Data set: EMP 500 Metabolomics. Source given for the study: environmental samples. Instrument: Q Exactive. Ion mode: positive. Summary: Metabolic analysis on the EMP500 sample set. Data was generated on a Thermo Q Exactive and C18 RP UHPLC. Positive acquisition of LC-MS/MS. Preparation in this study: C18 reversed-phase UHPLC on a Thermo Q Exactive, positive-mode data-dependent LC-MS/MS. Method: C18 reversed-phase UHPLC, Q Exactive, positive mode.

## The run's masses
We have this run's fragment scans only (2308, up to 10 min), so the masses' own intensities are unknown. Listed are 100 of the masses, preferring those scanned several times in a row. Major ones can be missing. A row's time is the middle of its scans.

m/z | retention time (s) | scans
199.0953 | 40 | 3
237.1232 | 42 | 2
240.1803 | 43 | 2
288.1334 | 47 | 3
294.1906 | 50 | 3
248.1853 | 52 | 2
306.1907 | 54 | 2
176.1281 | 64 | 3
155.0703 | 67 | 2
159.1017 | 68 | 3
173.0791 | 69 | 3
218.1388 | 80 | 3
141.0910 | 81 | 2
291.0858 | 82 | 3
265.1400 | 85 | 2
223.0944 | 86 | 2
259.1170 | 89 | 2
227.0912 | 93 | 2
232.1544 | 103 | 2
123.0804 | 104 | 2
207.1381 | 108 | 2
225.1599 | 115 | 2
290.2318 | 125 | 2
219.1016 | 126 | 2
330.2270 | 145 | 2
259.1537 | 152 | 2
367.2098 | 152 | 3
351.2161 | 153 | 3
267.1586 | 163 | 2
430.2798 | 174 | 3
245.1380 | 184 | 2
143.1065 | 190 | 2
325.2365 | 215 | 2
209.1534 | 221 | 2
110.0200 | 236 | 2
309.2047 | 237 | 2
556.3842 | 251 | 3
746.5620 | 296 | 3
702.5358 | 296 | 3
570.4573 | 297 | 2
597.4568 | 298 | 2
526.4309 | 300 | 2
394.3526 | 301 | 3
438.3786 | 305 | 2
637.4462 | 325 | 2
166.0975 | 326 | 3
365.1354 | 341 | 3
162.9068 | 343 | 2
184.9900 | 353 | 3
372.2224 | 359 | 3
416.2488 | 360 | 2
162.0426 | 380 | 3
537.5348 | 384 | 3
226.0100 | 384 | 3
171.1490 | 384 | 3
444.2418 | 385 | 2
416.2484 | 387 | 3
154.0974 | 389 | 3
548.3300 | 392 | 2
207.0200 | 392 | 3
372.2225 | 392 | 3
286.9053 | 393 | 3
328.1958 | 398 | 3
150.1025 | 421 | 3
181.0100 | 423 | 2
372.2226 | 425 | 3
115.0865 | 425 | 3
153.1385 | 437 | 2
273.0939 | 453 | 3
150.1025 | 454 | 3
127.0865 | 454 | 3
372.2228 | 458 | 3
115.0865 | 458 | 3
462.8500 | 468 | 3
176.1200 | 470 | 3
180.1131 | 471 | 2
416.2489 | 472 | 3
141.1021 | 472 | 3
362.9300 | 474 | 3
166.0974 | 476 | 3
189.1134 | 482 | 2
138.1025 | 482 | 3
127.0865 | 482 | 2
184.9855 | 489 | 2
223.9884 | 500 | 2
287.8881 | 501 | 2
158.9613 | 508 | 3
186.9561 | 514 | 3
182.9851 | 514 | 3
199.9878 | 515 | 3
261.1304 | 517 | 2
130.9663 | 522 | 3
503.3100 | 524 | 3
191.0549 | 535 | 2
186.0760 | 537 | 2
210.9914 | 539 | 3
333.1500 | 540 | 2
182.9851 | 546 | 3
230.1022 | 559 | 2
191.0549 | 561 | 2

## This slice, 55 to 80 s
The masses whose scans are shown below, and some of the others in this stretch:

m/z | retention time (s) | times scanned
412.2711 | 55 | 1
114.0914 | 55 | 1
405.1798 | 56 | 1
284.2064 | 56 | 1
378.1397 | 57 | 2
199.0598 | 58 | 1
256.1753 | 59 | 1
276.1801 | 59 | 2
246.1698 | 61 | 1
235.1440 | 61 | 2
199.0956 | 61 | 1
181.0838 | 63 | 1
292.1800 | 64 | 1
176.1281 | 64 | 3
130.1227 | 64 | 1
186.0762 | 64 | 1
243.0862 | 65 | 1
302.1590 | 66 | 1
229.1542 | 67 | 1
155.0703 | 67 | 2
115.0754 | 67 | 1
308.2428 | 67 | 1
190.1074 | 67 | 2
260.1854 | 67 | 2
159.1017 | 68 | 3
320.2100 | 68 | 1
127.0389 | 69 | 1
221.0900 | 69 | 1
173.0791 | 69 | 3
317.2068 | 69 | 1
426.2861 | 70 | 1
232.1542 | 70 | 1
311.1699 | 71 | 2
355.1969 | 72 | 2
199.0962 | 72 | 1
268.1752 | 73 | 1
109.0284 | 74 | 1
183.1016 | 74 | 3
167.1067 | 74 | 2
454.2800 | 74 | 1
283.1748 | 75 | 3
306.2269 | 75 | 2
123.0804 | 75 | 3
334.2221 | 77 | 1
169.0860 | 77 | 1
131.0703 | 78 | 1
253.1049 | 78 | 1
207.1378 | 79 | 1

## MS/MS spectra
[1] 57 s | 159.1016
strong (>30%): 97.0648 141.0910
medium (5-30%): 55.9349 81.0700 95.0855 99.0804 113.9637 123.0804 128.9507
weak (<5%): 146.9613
Ion C8H15O3+, likely [M+H]+ of C8H14O3; structure open. Estimated probability 0.96.
Fragment ions: 141.0910: C8H13O2+ loss of H2O | 123.0804: C8H11O+ loss of 2 H2O | 99.0804: C6H11O+ loss of C2H4O2 | 97.0648: C6H9O+ loss of C2H6O2 | 95.0855: C7H11+ loss of CH2O2 + H2O | 81.0700: C6H9+ loss of C2H6O3

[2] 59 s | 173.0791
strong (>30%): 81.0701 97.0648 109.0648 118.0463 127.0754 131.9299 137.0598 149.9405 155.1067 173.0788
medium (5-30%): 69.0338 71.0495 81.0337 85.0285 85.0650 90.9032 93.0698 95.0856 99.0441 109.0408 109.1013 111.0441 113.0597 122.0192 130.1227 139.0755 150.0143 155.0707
Best ion formula, uncertain: C6H14NaO4+. A better scan would help confirm this. Much of the strong signal is not assigned to this ion.

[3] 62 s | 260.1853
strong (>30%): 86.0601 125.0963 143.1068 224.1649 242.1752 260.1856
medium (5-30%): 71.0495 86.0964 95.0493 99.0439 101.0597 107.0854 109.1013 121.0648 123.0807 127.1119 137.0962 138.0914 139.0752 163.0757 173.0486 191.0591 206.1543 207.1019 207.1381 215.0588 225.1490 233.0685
Composition C13H26NO4+; not identified further. Estimated probability 0.98.
Fragment ions: 260.1856: C13H26NO4+ (precursor) | 242.1752: C13H24NO3+ loss of H2O | 225.1490: C13H21O3+ loss of H2O + NH3 | 224.1649: C13H22NO2+ loss of 2 H2O | 207.1381: C13H19O2+ loss of 2 H2O + NH3 | 206.1543: C13H20NO+ loss of 3 H2O | 143.1068: C8H15O2+ | 139.0752: C8H11O2+ | 138.0914: C8H12NO+ | 137.0962: C9H13O+ | 127.1119: C8H15O+ | 125.0963: C8H13O+ | 123.0807: C8H11O+ | 121.0648: C8H9O+ | 109.1013: C8H13+ | 107.0854: C8H11+ | 101.0597: C5H9O2+ | 99.0439: C5H7O2+ | 95.0493: C6H7O+ | 86.0964: C5H12N+ | 86.0601: C4H8NO+ | 71.0495: C4H7O+

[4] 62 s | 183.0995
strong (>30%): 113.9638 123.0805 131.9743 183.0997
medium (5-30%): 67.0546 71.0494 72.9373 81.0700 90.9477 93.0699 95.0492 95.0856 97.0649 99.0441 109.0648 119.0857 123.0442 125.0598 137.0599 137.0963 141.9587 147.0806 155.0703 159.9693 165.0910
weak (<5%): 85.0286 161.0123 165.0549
Best ion formula, uncertain: C6H11N6O+. A better scan would help confirm this. Much of the strong signal is not assigned to this ion.

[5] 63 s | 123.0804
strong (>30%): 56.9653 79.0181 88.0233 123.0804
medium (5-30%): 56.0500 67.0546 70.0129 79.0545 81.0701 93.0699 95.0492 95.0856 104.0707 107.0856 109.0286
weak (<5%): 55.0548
Ion C8H11O+, likely [M+H]+ of C8H10O; structure open. Estimated probability 0.95.
Fragment ions: 123.0804: C8H11O+ (precursor) | 95.0856: C7H11+ loss of CO | 95.0492: C6H7O+ loss of C2H4 | 93.0699: C7H9+ loss of CH2O | 81.0701: C6H9+ loss of C2H2O | 79.0545: C6H7+ loss of C2H4O | 79.0181: C5H3O+ loss of C3H8 | 67.0546: C5H7+ loss of C3H4O | 55.0548: C4H7+ loss of C4H4O

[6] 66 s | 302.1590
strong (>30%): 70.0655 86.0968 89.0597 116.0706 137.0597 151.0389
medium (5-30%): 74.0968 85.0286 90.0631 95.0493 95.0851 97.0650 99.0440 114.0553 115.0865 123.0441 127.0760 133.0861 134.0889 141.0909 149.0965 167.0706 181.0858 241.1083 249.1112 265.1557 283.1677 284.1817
Best ion formula, uncertain: C14H24NO6+. Estimated probability 0.81.
Fragment ions: 249.1112: C14H17O4+ loss of 2 H2O + NH3 | 241.1083: C12H17O5+ loss of C2H7NO | 181.0858: C10H13O3+ | 167.0706: C9H11O3+ | 151.0389: C8H7O3+ | 149.0965: C10H13O+ | 141.0909: C8H13O2+ | 137.0597: C8H9O2+ | 133.0861: C6H13O3+ | 127.0760: C7H11O2+ | 123.0441: C7H7O2+ | 116.0706: C5H10NO2+ | 114.0553: C5H8NO2+ | 99.0440: C5H7O2+ | 97.0650: C6H9O+ | 95.0851: C7H11+ | 95.0493: C6H7O+ | 89.0597: C4H9O2+ | 86.0968: C5H12N+ | 85.0286: C4H5O2+ | 74.0968: C4H12N+ | 70.0655: C4H8N+

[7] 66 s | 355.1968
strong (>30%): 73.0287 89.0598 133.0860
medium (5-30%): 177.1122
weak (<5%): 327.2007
Ion C15H31O9+, likely [M+H]+ of C15H30O9; structure open. Estimated probability 0.98. Class: Carboxylic acids and derivatives.
Chance of each structure for C15H30O9 [M+H]+: 22% O=COCCOCCOCCOCCOCCOCCOCCO (in silico) | 78% none of these
Fragment ions: 327.2007: C14H31O8+ loss of CO | 177.1122: C8H17O4+ | 133.0860: C6H13O3+ | 89.0598: C4H9O2+ | 73.0287: C3H5O2+

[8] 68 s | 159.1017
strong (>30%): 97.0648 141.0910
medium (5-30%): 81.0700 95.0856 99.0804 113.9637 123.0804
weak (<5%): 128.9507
Ion C8H15O3+, likely [M+H]+ of C8H14O3; structure open. Estimated probability 0.95.
Fragment ions: 141.0910: C8H13O2+ loss of H2O | 123.0804: C8H11O+ loss of 2 H2O | 99.0804: C6H11O+ loss of C2H4O2 | 97.0648: C6H9O+ loss of C2H6O2 | 95.0856: C7H11+ loss of CH2O2 + H2O | 81.0700: C6H9+ loss of C2H6O3

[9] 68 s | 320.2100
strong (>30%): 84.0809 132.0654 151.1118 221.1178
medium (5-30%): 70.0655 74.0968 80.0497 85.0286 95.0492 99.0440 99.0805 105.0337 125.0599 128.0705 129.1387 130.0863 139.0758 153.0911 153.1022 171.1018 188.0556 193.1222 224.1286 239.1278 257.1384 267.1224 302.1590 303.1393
By mass alone: 153.1022 C8H13N2O+, 130.0863 C6H12NO2+, 129.1387 C7H17N2+, 128.0705 C6H10NO2+, 99.0805 C6H11O+, 99.0440 C5H7O2+, 95.0492 C6H7O+, 85.0286 C4H5O2+, 84.0809 C5H10N+, 80.0497 C5H6N+, 74.0968 C4H12N+, 70.0655 C4H8N+.

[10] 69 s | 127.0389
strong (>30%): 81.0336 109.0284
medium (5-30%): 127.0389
Composition C6H7O3+; not identified further. Estimated probability 1.00.
Fragment ions: 127.0389: C6H7O3+ (precursor) | 109.0284: C6H5O2+ loss of H2O | 81.0336: C5H5O+ loss of CH2O2

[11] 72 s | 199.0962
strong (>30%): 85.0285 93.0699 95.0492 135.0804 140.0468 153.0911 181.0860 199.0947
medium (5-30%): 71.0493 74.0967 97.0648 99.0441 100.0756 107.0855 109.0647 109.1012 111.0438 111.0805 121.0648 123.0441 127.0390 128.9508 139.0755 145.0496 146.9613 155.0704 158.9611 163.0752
C10H15O4+ fits the precursor's mass; [M+H]+ of C10H14O4. Structure not assigned.
Fragment ions: 199.0947: C10H15O4+ (precursor) | 181.0860: C10H13O3+ loss of H2O | 163.0752: C10H11O2+ loss of 2 H2O | 155.0704: C8H11O3+ loss of C2H4O | 153.0911: C9H13O2+ loss of CH2O2 | 145.0496: C6H9O4+ loss of C4H6 | 140.0468: C7H8O3+• | 139.0755: C8H11O2+ loss of C2H4O2 | 135.0804: C9H11O+ loss of CH2O2 + H2O | 127.0390: C6H7O3+ loss of C4H8O | 123.0441: C7H7O2+ loss of C3H8O2 | 121.0648: C8H9O+ loss of C2H6O3 | 111.0805: C7H11O+ loss of C3H4O3 | 111.0438: C6H7O2+ loss of C4H8O2 | 109.1012: C8H13+ loss of C2H2O4 | 109.0647: C7H9O+ loss of C3H6O3 | 107.0855: C8H11+ loss of C2H4O4 | 99.0441: C5H7O2+ | 97.0648: C6H9O+ | 95.0492: C6H7O+ | 93.0699: C7H9+ | 85.0285: C4H5O2+ | 71.0493: C4H7O+

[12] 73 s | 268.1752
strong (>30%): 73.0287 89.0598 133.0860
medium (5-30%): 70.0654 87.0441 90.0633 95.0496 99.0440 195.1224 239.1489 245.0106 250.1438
Ion C11H26NO6+, likely [M+NH4]+ of C11H22O6; structure open. Estimated probability 0.95.
Chance of each structure for C11H22O6 [M+NH4]+: 10% CCOCCOCCOCCOCCOC=O (in silico) | 9% 3-[2-[2-[2-(2-hydroxyethoxy)ethoxy]ethoxy]ethoxy]propanal, O=CCCOCCOCCOCCOCCO | 4% 2-[2-[2-[2-(oxiran-2-ylmethoxy)ethoxy]ethoxy]ethoxy]ethanol, OCCOCCOCCOCCOCC1CO1 | 77% none of these
Fragment ions: 239.1489: C10H23O6+ loss of CH3N | 195.1224: C8H19O5+ loss of C3H7NO | 133.0860: C6H13O3+ | 99.0440: C5H7O2+ | 95.0496: C6H7O+ | 89.0598: C4H9O2+ | 87.0441: C4H7O2+ | 73.0287: C3H5O2+

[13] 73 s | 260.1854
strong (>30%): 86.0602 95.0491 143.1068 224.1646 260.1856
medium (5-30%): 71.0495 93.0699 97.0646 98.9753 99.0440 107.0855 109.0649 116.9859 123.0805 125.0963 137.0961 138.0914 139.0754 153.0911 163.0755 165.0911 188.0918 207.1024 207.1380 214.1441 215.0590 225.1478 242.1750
Composition C13H26NO4+; not identified further. Estimated probability 0.98.
Fragment ions: 260.1856: C13H26NO4+ (precursor) | 242.1750: C13H24NO3+ loss of H2O | 225.1478: C13H21O3+ loss of H2O + NH3 | 224.1646: C13H22NO2+ loss of 2 H2O | 214.1441: C11H20NO3+ loss of C2H6O | 207.1380: C13H19O2+ loss of 2 H2O + NH3 | 188.0918: C8H14NO4+ loss of C5H12 | 165.0911: C10H13O2+ | 143.1068: C8H15O2+ | 139.0754: C8H11O2+ | 138.0914: C8H12NO+ | 137.0961: C9H13O+ | 125.0963: C8H13O+ | 123.0805: C8H11O+ | 109.0649: C7H9O+ | 107.0855: C8H11+ | 99.0440: C5H7O2+ | 97.0646: C6H9O+ | 95.0491: C6H7O+ | 93.0699: C7H9+ | 86.0602: C4H8NO+ | 71.0495: C4H7O+

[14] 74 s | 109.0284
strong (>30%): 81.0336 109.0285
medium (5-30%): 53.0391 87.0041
Composition C6H5O2+; not identified further. Estimated probability 1.00.
Chance of each structure: 27% 1,4-benzoquinone, O=C1C=CC(=O)C=C1 as [M+H]+ | 10% 5-Hydroxymethyl-2-furancarboxaldehyde, O=Cc1ccc(CO)o1 as [M+H-H2O]+ | 6% 1,2-Benzoquinone, O=C1C=CC=CC1=O as [M+H]+ | 57% none of these
Fragment ions: 109.0285: C6H5O2+ (precursor) | 81.0336: C5H5O+ loss of CO | 53.0391: C4H5+ loss of C2O2

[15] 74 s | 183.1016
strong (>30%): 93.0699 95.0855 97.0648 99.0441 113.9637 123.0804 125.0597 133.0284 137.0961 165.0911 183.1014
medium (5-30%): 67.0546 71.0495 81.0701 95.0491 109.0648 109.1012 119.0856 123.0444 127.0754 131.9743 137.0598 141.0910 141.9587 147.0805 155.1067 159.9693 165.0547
Composition C10H15O3+; not identified further. Estimated probability 1.00.
Fragment ions: 183.1014: C10H15O3+ (precursor) | 165.0911: C10H13O2+ loss of H2O | 155.1067: C9H15O2+ loss of CO | 147.0805: C10H11O+ loss of 2 H2O | 141.0910: C8H13O2+ loss of C2H2O | 137.0961: C9H13O+ loss of CH2O2 | 137.0598: C8H9O2+ loss of C2H6O | 127.0754: C7H11O2+ loss of C3H4O | 125.0597: C7H9O2+ loss of C3H6O | 123.0804: C8H11O+ loss of C2H4O2 | 123.0444: C7H7O2+ loss of C3H8O | 119.0856: C9H11+ loss of CH2O2 + H2O | 109.1012: C8H13+ loss of C2H2O3 | 109.0648: C7H9O+ loss of C3H6O2 | 99.0441: C5H7O2+ loss of C5H8O | 97.0648: C6H9O+ loss of C4H6O2 | 95.0855: C7H11+ loss of C3H4O3 | 95.0491: C6H7O+ loss of C4H8O2 | 93.0699: C7H9+ loss of C3H6O3 | 81.0701: C6H9+ | 71.0495: C4H7O+ | 67.0546: C5H7+

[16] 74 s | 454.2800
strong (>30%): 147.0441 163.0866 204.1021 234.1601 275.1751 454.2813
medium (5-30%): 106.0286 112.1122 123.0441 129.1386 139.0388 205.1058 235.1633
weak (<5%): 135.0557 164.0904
By mass alone: 129.1386 C7H17N2+, 123.0441 C7H7O2+, 112.1122 C7H14N+.

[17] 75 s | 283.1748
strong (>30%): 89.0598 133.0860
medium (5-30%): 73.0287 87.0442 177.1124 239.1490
[M+H]+, C12H26O7, OCCOCCOCCOCCOCCOCCO, Hexaethylene glycol [level 2] Stereochemistry is not determined. Compound class: Organic oxygen compounds / Organooxygen compounds.
Fragment ions: 239.1490: C10H23O6+ loss of C2H4O | 177.1124: C8H17O4+ | 133.0860: C6H13O3+ | 89.0598: C4H9O2+ | 87.0442: C4H7O2+

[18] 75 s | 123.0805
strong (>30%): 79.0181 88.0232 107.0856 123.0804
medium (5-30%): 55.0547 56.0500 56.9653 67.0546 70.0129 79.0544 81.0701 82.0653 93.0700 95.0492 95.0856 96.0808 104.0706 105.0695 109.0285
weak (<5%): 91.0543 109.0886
Ion C8H11O+, likely [M+H]+ of C8H10O; structure open. Estimated probability 0.91.
Fragment ions: 123.0804: C8H11O+ (precursor) | 105.0695: C8H9+ loss of H2O | 95.0856: C7H11+ loss of CO | 95.0492: C6H7O+ loss of C2H4 | 93.0700: C7H9+ loss of CH2O | 91.0543: C7H7+ loss of CH4O | 81.0701: C6H9+ loss of C2H2O | 79.0544: C6H7+ loss of C2H4O | 79.0181: C5H3O+ loss of C3H8 | 67.0546: C5H7+ loss of C3H4O | 55.0547: C4H7+ loss of C4H4O

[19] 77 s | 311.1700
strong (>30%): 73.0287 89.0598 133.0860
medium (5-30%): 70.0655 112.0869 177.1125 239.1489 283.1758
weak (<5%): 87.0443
Ion C13H27O8+, likely [M+H]+ of C13H26O8; structure open. Estimated probability 0.98. Class: Carboxylic acids and derivatives.
Chance of each structure for C13H26O8 [M+H]+: 58% O=COCCOCCOCCOCCOCCOCCO | 3% O=C(O)CCOCCOCCOCCOCCOCCO | 39% none of these
Fragment ions: 283.1758: C12H27O7+ loss of CO | 239.1489: C10H23O6+ loss of C3H4O2 | 177.1125: C8H17O4+ | 133.0860: C6H13O3+ | 89.0598: C4H9O2+ | 87.0443: C4H7O2+ | 73.0287: C3H5O2+

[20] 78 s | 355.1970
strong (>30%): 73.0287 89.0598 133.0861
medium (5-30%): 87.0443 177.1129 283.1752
Ion C15H31O9+, likely [M+H]+ of C15H30O9; structure open. Estimated probability 0.98. Class: Carboxylic acids and derivatives.
Chance of each structure for C15H30O9 [M+H]+: 22% O=COCCOCCOCCOCCOCCOCCOCCO (in silico) | 78% none of these
Fragment ions: 283.1752: C12H27O7+ loss of C3H4O2 | 177.1129: C8H17O4+ | 133.0861: C6H13O3+ | 89.0598: C4H9O2+ | 87.0443: C4H7O2+ | 73.0287: C3H5O2+

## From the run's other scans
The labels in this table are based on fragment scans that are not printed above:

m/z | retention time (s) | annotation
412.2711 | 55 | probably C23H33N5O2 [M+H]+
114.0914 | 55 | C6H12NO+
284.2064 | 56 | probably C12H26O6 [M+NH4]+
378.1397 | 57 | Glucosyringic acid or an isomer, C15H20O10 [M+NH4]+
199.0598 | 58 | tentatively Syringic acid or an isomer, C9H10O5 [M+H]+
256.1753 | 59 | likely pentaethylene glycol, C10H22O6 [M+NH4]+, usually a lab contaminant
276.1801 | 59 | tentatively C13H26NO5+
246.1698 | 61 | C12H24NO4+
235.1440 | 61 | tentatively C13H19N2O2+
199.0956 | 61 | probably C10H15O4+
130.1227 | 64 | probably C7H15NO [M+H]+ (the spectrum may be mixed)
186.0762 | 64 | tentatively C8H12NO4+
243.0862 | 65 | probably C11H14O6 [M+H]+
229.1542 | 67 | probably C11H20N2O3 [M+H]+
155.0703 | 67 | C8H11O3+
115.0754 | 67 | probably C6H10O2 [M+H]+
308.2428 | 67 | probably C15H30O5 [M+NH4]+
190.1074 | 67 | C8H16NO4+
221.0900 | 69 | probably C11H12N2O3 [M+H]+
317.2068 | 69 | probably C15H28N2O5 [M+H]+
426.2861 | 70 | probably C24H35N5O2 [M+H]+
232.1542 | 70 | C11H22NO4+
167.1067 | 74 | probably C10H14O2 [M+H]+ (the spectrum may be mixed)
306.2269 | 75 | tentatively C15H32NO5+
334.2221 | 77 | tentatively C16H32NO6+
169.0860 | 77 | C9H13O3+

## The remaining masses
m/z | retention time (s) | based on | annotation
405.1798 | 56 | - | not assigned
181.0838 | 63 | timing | probably [M+Na]+ of the molecule that gives 159.1017 (C8H14O3)
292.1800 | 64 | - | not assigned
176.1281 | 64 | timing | probably [M+NH4]+ of the molecule that gives 159.1017 (C8H14O3)
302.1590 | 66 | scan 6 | tentatively C14H24NO6+
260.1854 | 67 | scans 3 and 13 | C13H26NO4+
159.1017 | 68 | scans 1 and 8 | probably C8H14O3 [M+H]+
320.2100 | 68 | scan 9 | not assigned
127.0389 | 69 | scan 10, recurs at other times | C6H7O3+ (perhaps background, or a peak's tail)
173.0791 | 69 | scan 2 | tentatively C6H14NaO4+ (the spectrum may be mixed)
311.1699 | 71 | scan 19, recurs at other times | probably C13H26O8 [M+H]+ (perhaps background, or a peak's tail)
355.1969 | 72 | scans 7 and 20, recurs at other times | probably C15H30O9 [M+H]+ (perhaps background, or a peak's tail)
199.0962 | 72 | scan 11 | probably C10H14O4 [M+H]+
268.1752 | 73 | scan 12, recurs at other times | probably C11H22O6 [M+NH4]+ (perhaps background, or a peak's tail)
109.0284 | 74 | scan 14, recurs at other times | C6H5O2+ (perhaps background, or a peak's tail)
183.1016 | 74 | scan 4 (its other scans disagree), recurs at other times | tentatively C6H11N6O+ (the spectrum may be mixed) (perhaps background, or a peak's tail)
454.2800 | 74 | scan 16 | not assigned
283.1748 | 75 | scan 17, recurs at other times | putatively Hexaethylene glycol, C12H26O7 [M+H]+, usually a lab contaminant (perhaps background, or a peak's tail)
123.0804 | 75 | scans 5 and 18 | probably C8H10O [M+H]+
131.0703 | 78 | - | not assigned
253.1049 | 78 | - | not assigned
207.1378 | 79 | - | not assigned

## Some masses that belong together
- At 68 s, 3 masses probably come from one molecule, C8H14O3: 159.1017 [M+H]+, 181.0838 [M+Na]+ and 176.1281 [M+NH4]+.